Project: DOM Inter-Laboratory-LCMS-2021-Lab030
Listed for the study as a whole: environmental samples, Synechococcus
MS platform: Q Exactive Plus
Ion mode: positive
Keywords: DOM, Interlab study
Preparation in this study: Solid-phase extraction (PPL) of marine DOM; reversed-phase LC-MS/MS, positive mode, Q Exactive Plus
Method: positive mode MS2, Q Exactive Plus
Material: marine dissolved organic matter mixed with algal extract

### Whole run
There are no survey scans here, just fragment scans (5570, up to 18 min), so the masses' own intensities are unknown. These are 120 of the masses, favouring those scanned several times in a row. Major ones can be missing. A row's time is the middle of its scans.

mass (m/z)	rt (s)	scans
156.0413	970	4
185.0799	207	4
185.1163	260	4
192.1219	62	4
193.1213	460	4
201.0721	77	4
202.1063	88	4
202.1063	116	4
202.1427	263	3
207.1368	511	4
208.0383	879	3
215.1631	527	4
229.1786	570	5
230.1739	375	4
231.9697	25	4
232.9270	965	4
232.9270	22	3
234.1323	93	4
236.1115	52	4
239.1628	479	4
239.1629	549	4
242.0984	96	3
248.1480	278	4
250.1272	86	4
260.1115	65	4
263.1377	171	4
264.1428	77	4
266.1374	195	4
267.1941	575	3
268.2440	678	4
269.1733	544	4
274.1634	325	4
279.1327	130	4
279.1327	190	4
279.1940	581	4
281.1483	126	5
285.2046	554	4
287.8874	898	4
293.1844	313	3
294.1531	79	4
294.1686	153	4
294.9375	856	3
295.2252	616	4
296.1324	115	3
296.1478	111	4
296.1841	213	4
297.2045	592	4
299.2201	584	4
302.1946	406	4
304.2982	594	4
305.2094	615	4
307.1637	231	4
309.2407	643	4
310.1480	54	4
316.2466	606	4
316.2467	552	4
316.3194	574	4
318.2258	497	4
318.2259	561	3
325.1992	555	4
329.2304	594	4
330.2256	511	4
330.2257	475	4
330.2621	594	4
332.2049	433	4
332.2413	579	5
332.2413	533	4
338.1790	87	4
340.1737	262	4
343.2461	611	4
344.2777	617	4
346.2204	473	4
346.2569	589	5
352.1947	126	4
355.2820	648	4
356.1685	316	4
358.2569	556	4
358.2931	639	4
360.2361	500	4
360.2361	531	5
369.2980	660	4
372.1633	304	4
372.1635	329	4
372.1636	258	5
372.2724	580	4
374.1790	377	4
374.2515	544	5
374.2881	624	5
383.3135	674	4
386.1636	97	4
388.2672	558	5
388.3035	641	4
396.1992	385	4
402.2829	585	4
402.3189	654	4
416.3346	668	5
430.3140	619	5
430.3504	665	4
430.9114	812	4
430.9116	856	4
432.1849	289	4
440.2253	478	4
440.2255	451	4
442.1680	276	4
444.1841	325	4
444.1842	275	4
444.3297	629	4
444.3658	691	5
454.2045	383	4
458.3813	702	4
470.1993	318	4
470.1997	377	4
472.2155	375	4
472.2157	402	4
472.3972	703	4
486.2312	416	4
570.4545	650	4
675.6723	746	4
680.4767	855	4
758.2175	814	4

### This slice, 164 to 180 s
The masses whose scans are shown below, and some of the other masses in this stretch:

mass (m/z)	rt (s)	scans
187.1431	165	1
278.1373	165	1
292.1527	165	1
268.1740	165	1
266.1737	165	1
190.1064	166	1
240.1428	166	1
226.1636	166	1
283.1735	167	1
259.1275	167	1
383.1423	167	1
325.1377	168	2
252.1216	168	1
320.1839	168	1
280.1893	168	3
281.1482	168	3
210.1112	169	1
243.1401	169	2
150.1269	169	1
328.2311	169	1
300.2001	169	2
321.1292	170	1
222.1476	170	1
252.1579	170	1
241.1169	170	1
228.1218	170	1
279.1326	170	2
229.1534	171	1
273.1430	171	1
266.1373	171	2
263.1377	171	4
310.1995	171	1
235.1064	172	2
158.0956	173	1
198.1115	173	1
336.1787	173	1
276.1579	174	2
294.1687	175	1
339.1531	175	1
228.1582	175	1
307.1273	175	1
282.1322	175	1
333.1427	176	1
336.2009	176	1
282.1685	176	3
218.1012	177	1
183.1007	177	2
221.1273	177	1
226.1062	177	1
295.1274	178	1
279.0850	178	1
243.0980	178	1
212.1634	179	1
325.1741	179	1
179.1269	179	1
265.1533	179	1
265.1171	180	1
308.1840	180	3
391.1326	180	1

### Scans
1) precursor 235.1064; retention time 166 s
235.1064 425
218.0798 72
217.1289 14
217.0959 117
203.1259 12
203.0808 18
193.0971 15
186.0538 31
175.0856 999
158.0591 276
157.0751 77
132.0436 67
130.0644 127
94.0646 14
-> The ion is C12H15N2O3+. (p = 1.00).
Assigned peaks: 130.0644 C9H8N+ | 132.0436 C8H6NO+ | 157.0751 C10H9N2+ | 158.0591 C10H8NO+ | 175.0856 C10H11N2O+ | 217.0959 C12H13N2O2+ | 218.0798 C12H12NO3+ | 235.1064 precursor

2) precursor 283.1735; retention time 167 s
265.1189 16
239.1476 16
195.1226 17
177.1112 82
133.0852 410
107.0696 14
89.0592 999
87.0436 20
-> [M+H]+ of Hexaethylene glycol (C12H26O7); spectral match. OCCOCCOCCOCCOCCOCCO.
Assigned peaks: 87.0436 C4H7O2+ | 89.0592 C4H9O2+ (*CCOCCO) | 133.0852 C6H13O3+ (*CCOCCOCCO) | 177.1112 C8H17O4+ (*CCOCCOCCOCCO) | 195.1226 C8H19O5+ (*OCCOCCOCCOCCO) | 239.1476 C10H23O6+

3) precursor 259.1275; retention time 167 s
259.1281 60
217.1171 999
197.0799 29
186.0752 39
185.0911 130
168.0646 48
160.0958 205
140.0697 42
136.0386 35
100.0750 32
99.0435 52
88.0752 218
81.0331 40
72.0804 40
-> Likely formula C11H18N2O5 ([M+H]+, ion C11H19N2O5+). (p = 0.90).
Assigned peaks: 88.0752 C4H10NO+ | 99.0435 C5H7O2+ | 140.0697 C7H10NO2+ | 160.0958 C7H14NO3+ | 168.0646 C8H10NO3+ | 185.0911 C8H13N2O3+ | 217.1171 C9H17N2O4+ | 259.1281 precursor

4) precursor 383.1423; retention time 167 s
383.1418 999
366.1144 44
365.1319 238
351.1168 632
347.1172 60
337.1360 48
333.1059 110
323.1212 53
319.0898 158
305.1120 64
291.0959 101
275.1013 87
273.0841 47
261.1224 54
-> Likely formula C17H22N2O8 ([M+H]+, ion C17H23N2O8+). (p = 0.94).
Assigned peaks: 261.1224 C14H17N2O3+ | 275.1013 C14H15N2O4+ | 291.0959 C14H15N2O5+ | 305.1120 C15H17N2O5+ | 319.0898 C15H15N2O6+ | 323.1212 C15H19N2O6+ | 333.1059 C16H17N2O6+ | 351.1168 C16H19N2O7+ | 365.1319 C17H21N2O7+ | 383.1418 precursor

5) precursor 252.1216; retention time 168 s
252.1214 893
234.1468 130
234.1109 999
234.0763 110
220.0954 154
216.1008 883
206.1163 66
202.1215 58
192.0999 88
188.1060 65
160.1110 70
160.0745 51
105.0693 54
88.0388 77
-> Likely formula C13H17NO4 ([M+H]+, ion C13H18NO4+). (p = 0.89).
Assigned peaks: 88.0388 C3H6NO2+ | 105.0693 C8H9+ | 160.0745 C10H10NO+ | 160.1110 C11H14N+ | 188.1060 C12H14NO+ | 192.0999 C11H14NO2+ | 206.1163 C12H16NO2+ | 216.1008 C13H14NO2+ | 220.0954 C12H14NO3+ | 234.1109 C13H16NO3+ | 252.1214 precursor

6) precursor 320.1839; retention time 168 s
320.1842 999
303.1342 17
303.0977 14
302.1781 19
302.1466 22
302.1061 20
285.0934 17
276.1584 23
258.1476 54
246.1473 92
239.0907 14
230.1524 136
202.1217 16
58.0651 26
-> The ion is C18H26NO4+. (p = 0.99).
Assigned peaks: 58.0651 C3H8N+ | 202.1217 C13H16NO+ | 230.1524 C15H20NO+ | 246.1473 C15H20NO2+ | 258.1476 C16H20NO2+ | 276.1584 C16H22NO3+ | 320.1842 precursor

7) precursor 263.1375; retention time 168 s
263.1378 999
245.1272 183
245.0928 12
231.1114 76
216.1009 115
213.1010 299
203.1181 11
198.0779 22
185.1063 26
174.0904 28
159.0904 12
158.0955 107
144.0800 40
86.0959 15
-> The ion is C14H19N2O3+. (p = 1.00).
Assigned peaks: 86.0959 C5H12N+ | 144.0800 C10H10N+ | 158.0955 C11H12N+ | 174.0904 C11H12NO+ | 185.1063 C12H13N2+ | 213.1010 C13H13N2O+ | 216.1009 C13H14NO2+ | 231.1114 C13H15N2O2+ | 245.1272 C14H17N2O2+ | 263.1378 precursor

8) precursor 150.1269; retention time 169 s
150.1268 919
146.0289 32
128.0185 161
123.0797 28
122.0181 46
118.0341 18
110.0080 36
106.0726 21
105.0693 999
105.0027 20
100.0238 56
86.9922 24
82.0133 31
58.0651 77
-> The ion is C10H16N+. (p = 1.00).
Assigned peaks: 58.0651 C3H8N+ | 105.0693 C8H9+ | 150.1268 precursor

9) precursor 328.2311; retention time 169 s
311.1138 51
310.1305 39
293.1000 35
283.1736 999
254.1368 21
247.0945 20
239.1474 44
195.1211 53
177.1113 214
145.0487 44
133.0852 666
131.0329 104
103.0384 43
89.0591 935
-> Likely formula C14H30O7 ([M+NH4]+, ion C14H34NO7+). (p = 0.96).
Assigned peaks: 89.0591 C4H9O2+ | 103.0384 C4H7O3+ | 131.0329 C5H7O4+ | 133.0852 C6H13O3+ | 145.0487 C6H9O4+ | 177.1113 C8H17O4+ | 195.1211 C8H19O5+ | 239.1474 C10H23O6+ | 283.1736 C12H27O7+

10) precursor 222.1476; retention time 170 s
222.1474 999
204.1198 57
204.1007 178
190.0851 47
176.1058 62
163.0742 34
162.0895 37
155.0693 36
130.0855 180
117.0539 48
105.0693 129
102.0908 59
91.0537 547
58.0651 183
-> The ion is C13H20NO2+. (p = 0.98).
Assigned peaks: 58.0651 C3H8N+ | 91.0537 C7H7+ | 102.0908 C5H12NO+ | 105.0693 C8H9+ | 130.0855 C6H12NO2+ | 162.0895 C10H12NO+ | 163.0742 C10H11O2+ | 176.1058 C11H14NO+ | 222.1474 precursor

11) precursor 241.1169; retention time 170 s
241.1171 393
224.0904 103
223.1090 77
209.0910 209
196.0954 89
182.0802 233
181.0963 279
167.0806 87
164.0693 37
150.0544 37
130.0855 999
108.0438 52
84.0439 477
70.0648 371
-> The ion is C11H17N2O4+. (p = 1.00).
Structure candidates for C11H16N2O4 [M+H]+, most likely first: 13% COC(=O)C1CCCN1C(=O)C1CCC(=O)N1 (in silico) | 87% other
Assigned peaks: 70.0648 C4H8N+ | 84.0439 C4H6NO+ | 108.0438 C6H6NO+ | 130.0855 C6H12NO2+ | 167.0806 C8H11N2O2+ | 181.0963 C9H13N2O2+ | 182.0802 C9H12NO3+ | 196.0954 C10H14NO3+ | 209.0910 C10H13N2O3+ | 224.0904 C11H14NO4+ | 241.1171 precursor

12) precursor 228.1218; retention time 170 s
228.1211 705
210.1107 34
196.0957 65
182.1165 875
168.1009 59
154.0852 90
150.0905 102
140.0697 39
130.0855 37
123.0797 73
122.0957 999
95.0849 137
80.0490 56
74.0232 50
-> Likely formula C11H17NO4 ([M+H]+, ion C11H18NO4+). (p = 0.90).
Structure candidates for C11H17NO4 [M+H]+, most likely first: 15% C=C(C)C1CNC(C(=O)O)C1CC(=O)OC (in silico) | 85% other
Assigned peaks: 74.0232 C2H4NO2+ | 80.0490 C5H6N+ | 95.0849 C7H11+ | 122.0957 C8H12N+ | 123.0797 C8H11O+ | 150.0905 C9H12NO+ | 154.0852 C8H12NO2+ | 168.1009 C9H14NO2+ | 182.1165 C10H16NO2+ | 196.0957 C10H14NO3+ | 228.1211 precursor

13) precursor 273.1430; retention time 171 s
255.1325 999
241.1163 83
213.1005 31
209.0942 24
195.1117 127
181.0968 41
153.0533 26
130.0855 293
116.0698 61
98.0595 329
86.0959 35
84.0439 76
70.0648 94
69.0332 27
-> Likely formula C12H20N2O5 ([M+H]+, ion C12H21N2O5+). (p = 0.90). Likely class: Carboxylic acids and derivatives.
Assigned peaks: 70.0648 C4H8N+ | 84.0439 C4H6NO+ | 98.0595 C5H8NO+ | 116.0698 C5H10NO2+ | 130.0855 C6H12NO2+ | 181.0968 C9H13N2O2+ | 195.1117 C10H15N2O2+ | 241.1163 C11H17N2O4+ | 255.1325 C12H19N2O4+

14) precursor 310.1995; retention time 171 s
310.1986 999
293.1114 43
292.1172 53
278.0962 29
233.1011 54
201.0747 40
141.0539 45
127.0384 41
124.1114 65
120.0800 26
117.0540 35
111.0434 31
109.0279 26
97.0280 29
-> By mass alone: 141.0539 C7H9O3+, 127.0384 C6H7O3+, 124.1114 C8H14N+, 120.0800 C8H10N+, 117.0540 C5H9O3+, 111.0434 C6H7O2+, 109.0279 C6H5O2+, 97.0280 C5H5O2+. Possible markers: 120.0800 (phenylalanine immonium). Formula: undetermined. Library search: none.

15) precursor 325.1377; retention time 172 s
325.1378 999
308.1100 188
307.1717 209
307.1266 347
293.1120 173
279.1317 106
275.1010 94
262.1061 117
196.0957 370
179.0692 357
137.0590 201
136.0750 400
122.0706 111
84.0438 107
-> Likely formula C15H20N2O6 ([M+H]+, ion C15H21N2O6+). (p = 0.94). Likely class: Carboxylic acids and derivatives.
Structure candidates for C15H20N2O6 [M+H]+, most likely first: 19% COC(=O)C(Cc1ccc(O)cc1)NC(=O)CCC(N)C(=O)O (in silico) | 81% other
Assigned peaks: 84.0438 C4H6NO+ | 136.0750 C8H10NO+ | 137.0590 C8H9O2+ | 179.0692 C10H11O3+ | 196.0957 C10H14NO3+ | 262.1061 C14H16NO4+ | 275.1010 C14H15N2O4+ | 279.1317 C14H19N2O4+ | 293.1120 C14H17N2O5+ | 307.1266 C15H19N2O5+ | 325.1378 precursor

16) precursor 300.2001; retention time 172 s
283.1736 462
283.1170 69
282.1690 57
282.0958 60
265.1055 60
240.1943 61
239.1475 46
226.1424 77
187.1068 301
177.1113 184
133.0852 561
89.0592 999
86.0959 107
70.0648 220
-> Elutes with scan 2, and together they fit one molecule, C12H26O7, as [M+H]+ there and [M+NH4]+ here. The ion is then C12H30NO7+.
Assigned peaks: 89.0592 C4H9O2+ | 133.0852 C6H13O3+ | 239.1475 C10H23O6+ | 283.1736 C12H27O7+

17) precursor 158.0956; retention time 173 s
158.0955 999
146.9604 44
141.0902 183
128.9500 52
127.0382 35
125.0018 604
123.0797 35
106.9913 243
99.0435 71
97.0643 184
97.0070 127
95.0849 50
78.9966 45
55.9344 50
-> Formula: undetermined. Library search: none.

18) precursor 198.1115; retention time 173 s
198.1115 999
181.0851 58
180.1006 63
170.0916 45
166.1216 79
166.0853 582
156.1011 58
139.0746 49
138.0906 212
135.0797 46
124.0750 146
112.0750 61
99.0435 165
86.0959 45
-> The ion is C10H16NO3+. (p = 1.00).
Assigned peaks: 86.0959 C5H12N+ | 99.0435 C5H7O2+ | 112.0750 C6H10NO+ | 124.0750 C7H10NO+ | 135.0797 C9H11O+ | 138.0906 C8H12NO+ | 139.0746 C8H11O2+ | 156.1011 C8H14NO2+ | 166.0853 C9H12NO2+ | 180.1006 C10H14NO2+ | 181.0851 C10H13O3+ | 198.1115 precursor

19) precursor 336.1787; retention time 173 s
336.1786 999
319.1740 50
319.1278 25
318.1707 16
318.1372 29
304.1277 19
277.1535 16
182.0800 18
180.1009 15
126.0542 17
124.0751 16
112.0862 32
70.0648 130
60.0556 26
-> By mass alone: 126.0542 C6H8NO2+, 124.0751 C7H10NO+, 112.0862 C5H10N3+, 70.0648 C4H8N+. Possible markers: 70.0648 (proline immonium). Formula: undetermined. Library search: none.

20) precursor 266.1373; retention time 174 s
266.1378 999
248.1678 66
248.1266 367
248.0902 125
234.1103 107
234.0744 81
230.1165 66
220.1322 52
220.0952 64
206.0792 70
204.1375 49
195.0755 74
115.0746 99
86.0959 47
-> The ion is C14H20NO4+. (p = 1.00).
Assigned peaks: 86.0959 C5H12N+ | 115.0746 C6H11O2+ | 204.1375 C13H18NO+ | 206.0792 C11H12NO3+ | 220.0952 C12H14NO3+ | 220.1322 C13H18NO2+ | 230.1165 C14H16NO2+ | 234.1103 C13H16NO3+ | 248.1266 C14H18NO3+ | 266.1378 precursor

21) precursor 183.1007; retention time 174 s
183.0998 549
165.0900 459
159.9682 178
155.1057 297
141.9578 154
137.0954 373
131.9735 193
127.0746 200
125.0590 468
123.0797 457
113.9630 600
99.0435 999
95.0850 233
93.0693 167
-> Likely formula C10H14O3 ([M+H]+, ion C10H15O3+). (p = 0.84).
Assigned peaks: 93.0693 C7H9+ | 95.0850 C7H11+ | 99.0435 C5H7O2+ | 123.0797 C8H11O+ | 125.0590 C7H9O2+ | 127.0746 C7H11O2+ | 137.0954 C9H13O+ | 155.1057 C9H15O2+ | 165.0900 C10H13O2+ | 183.0998 precursor

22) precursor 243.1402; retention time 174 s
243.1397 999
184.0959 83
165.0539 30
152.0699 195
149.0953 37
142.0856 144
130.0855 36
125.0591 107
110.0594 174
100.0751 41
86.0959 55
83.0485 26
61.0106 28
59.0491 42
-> By mass alone: 130.0855 C6H12NO2+, 125.0591 C7H9O2+, 100.0751 C5H10NO+, 83.0485 C5H7O+, 59.0491 C3H7O+. Formula: undetermined. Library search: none.

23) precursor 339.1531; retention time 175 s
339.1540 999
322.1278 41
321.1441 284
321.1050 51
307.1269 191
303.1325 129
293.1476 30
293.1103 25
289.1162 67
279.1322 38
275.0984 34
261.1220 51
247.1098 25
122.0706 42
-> The ion is C16H23N2O6+. (p = 0.99).
Assigned peaks: 261.1220 C14H17N2O3+ | 279.1322 C14H19N2O4+ | 289.1162 C15H17N2O4+ | 293.1476 C15H21N2O4+ | 303.1325 C16H19N2O4+ | 307.1269 C15H19N2O5+ | 339.1540 precursor

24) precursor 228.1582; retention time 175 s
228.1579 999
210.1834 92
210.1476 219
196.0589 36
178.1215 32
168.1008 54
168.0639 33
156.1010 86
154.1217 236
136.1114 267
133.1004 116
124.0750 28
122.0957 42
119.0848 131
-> Likely formula C12H21NO3 ([M+H]+, ion C12H22NO3+). (p = 0.95).
Assigned peaks: 119.0848 C9H11+ | 122.0957 C8H12N+ | 124.0750 C7H10NO+ | 133.1004 C10H13+ | 136.1114 C9H14N+ | 154.1217 C9H16NO+ | 156.1010 C8H14NO2+ | 168.1008 C9H14NO2+ | 178.1215 C11H16NO+ | 210.1476 C12H20NO2+ | 228.1579 precursor

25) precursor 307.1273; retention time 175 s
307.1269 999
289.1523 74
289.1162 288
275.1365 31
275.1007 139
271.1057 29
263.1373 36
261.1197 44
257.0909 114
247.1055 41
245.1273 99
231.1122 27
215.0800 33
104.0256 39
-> The ion is C15H19N2O5+. (p = 1.00).
Assigned peaks: 104.0256 C7H4O+• | 215.0800 C12H11N2O2+ | 231.1122 C13H15N2O2+ | 245.1273 C14H17N2O2+ | 247.1055 C13H15N2O3+ | 257.0909 C14H13N2O3+ | 263.1373 C14H19N2O3+ | 271.1057 C15H15N2O3+ | 275.1007 C14H15N2O4+ | 289.1162 C15H17N2O4+ | 307.1269 precursor

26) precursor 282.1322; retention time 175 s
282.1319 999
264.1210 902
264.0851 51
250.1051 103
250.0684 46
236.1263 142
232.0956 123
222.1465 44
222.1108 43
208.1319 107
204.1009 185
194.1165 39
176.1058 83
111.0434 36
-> Likely formula C14H19NO5 ([M+H]+, ion C14H20NO5+). (p = 0.94).
Assigned peaks: 176.1058 C11H14NO+ | 194.1165 C11H16NO2+ | 204.1009 C12H14NO2+ | 208.1319 C12H18NO2+ | 222.1108 C12H16NO3+ | 232.0956 C13H14NO3+ | 236.1263 C13H18NO3+ | 250.1051 C13H16NO4+ | 264.1210 C14H18NO4+ | 282.1319 precursor

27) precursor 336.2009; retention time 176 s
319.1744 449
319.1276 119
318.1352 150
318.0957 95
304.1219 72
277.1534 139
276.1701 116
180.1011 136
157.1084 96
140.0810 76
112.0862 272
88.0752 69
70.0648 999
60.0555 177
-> Likely formula C16H25N5O3 ([M+H]+, ion C16H26N5O3+). (p = 0.98). Likely class: Carboxylic acids and derivatives.
Assigned peaks: 70.0648 C4H8N+ | 88.0752 C4H10NO+ | 112.0862 C5H10N3+ | 140.0810 C6H10N3O+ | 180.1011 C10H14NO2+ | 276.1701 C15H22N3O2+ | 277.1534 C15H21N2O3+ | 319.1744 C16H23N4O3+

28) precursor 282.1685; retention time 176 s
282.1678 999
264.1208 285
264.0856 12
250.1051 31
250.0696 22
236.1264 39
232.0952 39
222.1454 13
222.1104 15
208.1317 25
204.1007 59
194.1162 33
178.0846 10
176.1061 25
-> Likely formula C15H23NO4 ([M+H]+, ion C15H24NO4+).

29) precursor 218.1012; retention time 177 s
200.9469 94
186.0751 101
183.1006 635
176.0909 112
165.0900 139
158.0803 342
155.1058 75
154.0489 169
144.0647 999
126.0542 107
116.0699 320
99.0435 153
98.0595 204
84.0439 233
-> Likely formula C9H15NO5 ([M+H]+, ion C9H16NO5+). (p = 0.97).
Structure candidates for C9H15NO5 [M+H]+, most likely first: 45% dimethyl (2S)-2-acetamidopentanedioate, COC(=O)CCC(NC(C)=O)C(=O)OC | 16% 2-(butanoylamino)pentanedioic acid, CCCC(=O)NC(CCC(=O)O)C(=O)O | 39% other
Assigned peaks: 84.0439 C4H6NO+ | 98.0595 C5H8NO+ | 99.0435 C5H7O2+ | 116.0699 C5H10NO2+ | 126.0542 C6H8NO2+ | 144.0647 C6H10NO3+ | 154.0489 C7H8NO3+ | 158.0803 C7H12NO3+ | 176.0909 C7H14NO4+ | 186.0751 C8H12NO4+

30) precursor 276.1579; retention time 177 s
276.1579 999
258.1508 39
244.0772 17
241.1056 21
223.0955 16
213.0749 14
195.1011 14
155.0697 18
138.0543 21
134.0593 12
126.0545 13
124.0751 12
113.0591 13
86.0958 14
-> Tentative composition C16H22NO3+. (p = 0.80).
Assigned peaks: 86.0958 C5H12N+ | 113.0591 C6H9O2+ | 124.0751 C7H10NO+ | 126.0545 C6H8NO2+ | 134.0593 C8H8NO+ | 138.0543 C7H8NO2+ | 155.0697 C8H11O3+ | 195.1011 C11H15O3+ | 276.1579 precursor

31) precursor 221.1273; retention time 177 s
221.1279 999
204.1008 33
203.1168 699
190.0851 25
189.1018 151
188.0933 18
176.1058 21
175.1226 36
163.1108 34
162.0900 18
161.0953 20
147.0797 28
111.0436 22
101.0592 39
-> Likely formula C12H16N2O2 ([M+H]+, ion C12H17N2O2+). (p = 0.87).
Assigned peaks: 101.0592 C5H9O2+ | 147.0797 C10H11O+ | 163.1108 C11H15O+ | 175.1226 C11H15N2+ | 189.1018 C11H13N2O+ | 203.1168 C12H15N2O+ | 204.1008 C12H14NO2+ | 221.1279 precursor

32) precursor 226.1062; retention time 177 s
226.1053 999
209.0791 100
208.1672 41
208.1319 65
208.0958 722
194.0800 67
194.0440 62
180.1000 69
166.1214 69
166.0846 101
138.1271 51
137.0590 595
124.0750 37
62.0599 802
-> The ion is C11H16NO4+. (p = 1.00).
Assigned peaks: 62.0599 C2H8NO+ | 124.0750 C7H10NO+ | 137.0590 C8H9O2+ | 138.1271 C9H16N+ | 166.0846 C9H12NO2+ | 180.1000 C10H14NO2+ | 194.0800 C10H12NO3+ | 208.0958 C11H14NO3+ | 209.0791 C11H13O4+ | 226.1053 precursor

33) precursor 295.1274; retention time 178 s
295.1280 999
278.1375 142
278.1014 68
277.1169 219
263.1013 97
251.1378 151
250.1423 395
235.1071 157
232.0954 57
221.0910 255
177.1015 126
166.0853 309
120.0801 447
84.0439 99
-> Likely formula C14H18N2O5 ([M+H]+, ion C14H19N2O5+). (p = 0.96).
Assigned peaks: 84.0439 C4H6NO+ | 120.0801 C8H10N+ | 166.0853 C9H12NO2+ | 177.1015 C10H13N2O+ | 221.0910 C11H13N2O3+ | 232.0954 C13H14NO3+ | 235.1071 C12H15N2O3+ | 251.1378 C13H19N2O3+ | 263.1013 C13H15N2O4+ | 277.1169 C14H17N2O4+ | 278.1014 C14H16NO5+ | 295.1280 precursor

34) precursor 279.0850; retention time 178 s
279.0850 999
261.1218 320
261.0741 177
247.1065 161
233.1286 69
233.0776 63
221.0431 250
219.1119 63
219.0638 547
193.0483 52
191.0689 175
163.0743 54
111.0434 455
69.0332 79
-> The ion is C14H15O6+. (p = 1.00).
Assigned peaks: 69.0332 C4H5O+ | 111.0434 C6H7O2+ | 163.0743 C10H11O2+ | 191.0689 C11H11O3+ | 193.0483 C10H9O4+ | 219.0638 C12H11O4+ | 221.0431 C11H9O5+ | 261.0741 C14H13O5+ | 279.0850 precursor

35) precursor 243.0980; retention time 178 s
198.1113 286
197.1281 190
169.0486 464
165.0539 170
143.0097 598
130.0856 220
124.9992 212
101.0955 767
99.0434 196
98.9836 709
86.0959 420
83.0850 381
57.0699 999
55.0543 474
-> By mass alone: 169.0486 C8H9O4+, 130.0856 C6H12NO2+, 101.0955 C6H13O+, 99.0434 C5H7O2+, 86.0959 C5H12N+, 83.0850 C6H11+, 57.0699 C4H9+, 55.0543 C4H7+. Possible markers: 86.0959 (leucine or isoleucine immonium). Formula: undetermined. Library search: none.

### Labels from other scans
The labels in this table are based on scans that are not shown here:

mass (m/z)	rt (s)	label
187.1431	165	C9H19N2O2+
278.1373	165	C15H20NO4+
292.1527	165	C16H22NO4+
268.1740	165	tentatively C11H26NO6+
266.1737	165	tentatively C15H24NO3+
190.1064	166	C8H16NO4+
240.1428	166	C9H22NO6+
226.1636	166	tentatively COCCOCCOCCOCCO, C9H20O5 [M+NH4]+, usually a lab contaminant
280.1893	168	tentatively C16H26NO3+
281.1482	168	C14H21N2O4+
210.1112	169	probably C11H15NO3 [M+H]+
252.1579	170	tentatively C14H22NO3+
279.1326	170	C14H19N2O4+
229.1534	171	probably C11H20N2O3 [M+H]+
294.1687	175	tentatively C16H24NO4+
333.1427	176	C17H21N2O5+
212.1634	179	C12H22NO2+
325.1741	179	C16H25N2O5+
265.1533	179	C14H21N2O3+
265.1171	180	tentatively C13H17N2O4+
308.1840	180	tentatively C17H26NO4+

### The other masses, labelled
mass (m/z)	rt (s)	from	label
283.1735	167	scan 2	putatively Hexaethylene glycol, C12H26O7 [M+H]+, usually a lab contaminant
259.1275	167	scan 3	probably C11H18N2O5 [M+H]+
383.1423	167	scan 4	probably C17H22N2O8 [M+H]+
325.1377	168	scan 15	probably C15H20N2O6 [M+H]+
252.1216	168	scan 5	probably C13H17NO4 [M+H]+
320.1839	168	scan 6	C18H26NO4+
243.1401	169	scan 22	unknown
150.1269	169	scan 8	C10H16N+
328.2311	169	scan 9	probably C14H30O7 [M+NH4]+
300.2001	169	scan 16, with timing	probably [M+NH4]+ of the molecule that gives 283.1735 (putatively Hexaethylene glycol), usually a lab contaminant
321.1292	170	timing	probably [M+K]+ of the molecule that gives 283.1735 (putatively Hexaethylene glycol), usually a lab contaminant
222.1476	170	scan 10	C13H20NO2+
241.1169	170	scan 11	C11H17N2O4+
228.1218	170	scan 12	probably C11H17NO4 [M+H]+
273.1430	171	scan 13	probably C12H20N2O5 [M+H]+
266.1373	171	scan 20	C14H20NO4+
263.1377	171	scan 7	C14H19N2O3+
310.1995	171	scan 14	unknown
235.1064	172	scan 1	C12H15N2O3+
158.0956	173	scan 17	unknown
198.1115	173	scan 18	C10H16NO3+
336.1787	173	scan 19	unknown
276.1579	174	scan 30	tentatively C16H22NO3+
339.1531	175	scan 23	C16H23N2O6+
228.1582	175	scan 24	probably C12H21NO3 [M+H]+
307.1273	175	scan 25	C15H19N2O5+
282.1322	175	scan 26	probably C14H19NO5 [M+H]+
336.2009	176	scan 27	probably C16H25N5O3 [M+H]+
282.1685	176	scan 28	probably C15H23NO4 [M+H]+
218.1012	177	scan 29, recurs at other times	probably C9H15NO5 [M+H]+ (perhaps background, or a peak's tail)
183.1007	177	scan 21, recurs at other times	probably C10H14O3 [M+H]+ (perhaps background, or a peak's tail)
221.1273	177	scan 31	probably C12H16N2O2 [M+H]+
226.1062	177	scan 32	C11H16NO4+
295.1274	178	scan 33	probably C14H18N2O5 [M+H]+
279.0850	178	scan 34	C14H15O6+
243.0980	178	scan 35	unknown
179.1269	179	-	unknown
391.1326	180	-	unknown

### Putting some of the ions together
- At 167 s, 3 masses probably come from one molecule, putatively Hexaethylene glycol (C12H26O7), usually a lab contaminant: 283.1735 [M+H]+, 300.2001 [M+NH4]+ and 321.1292 [M+K]+.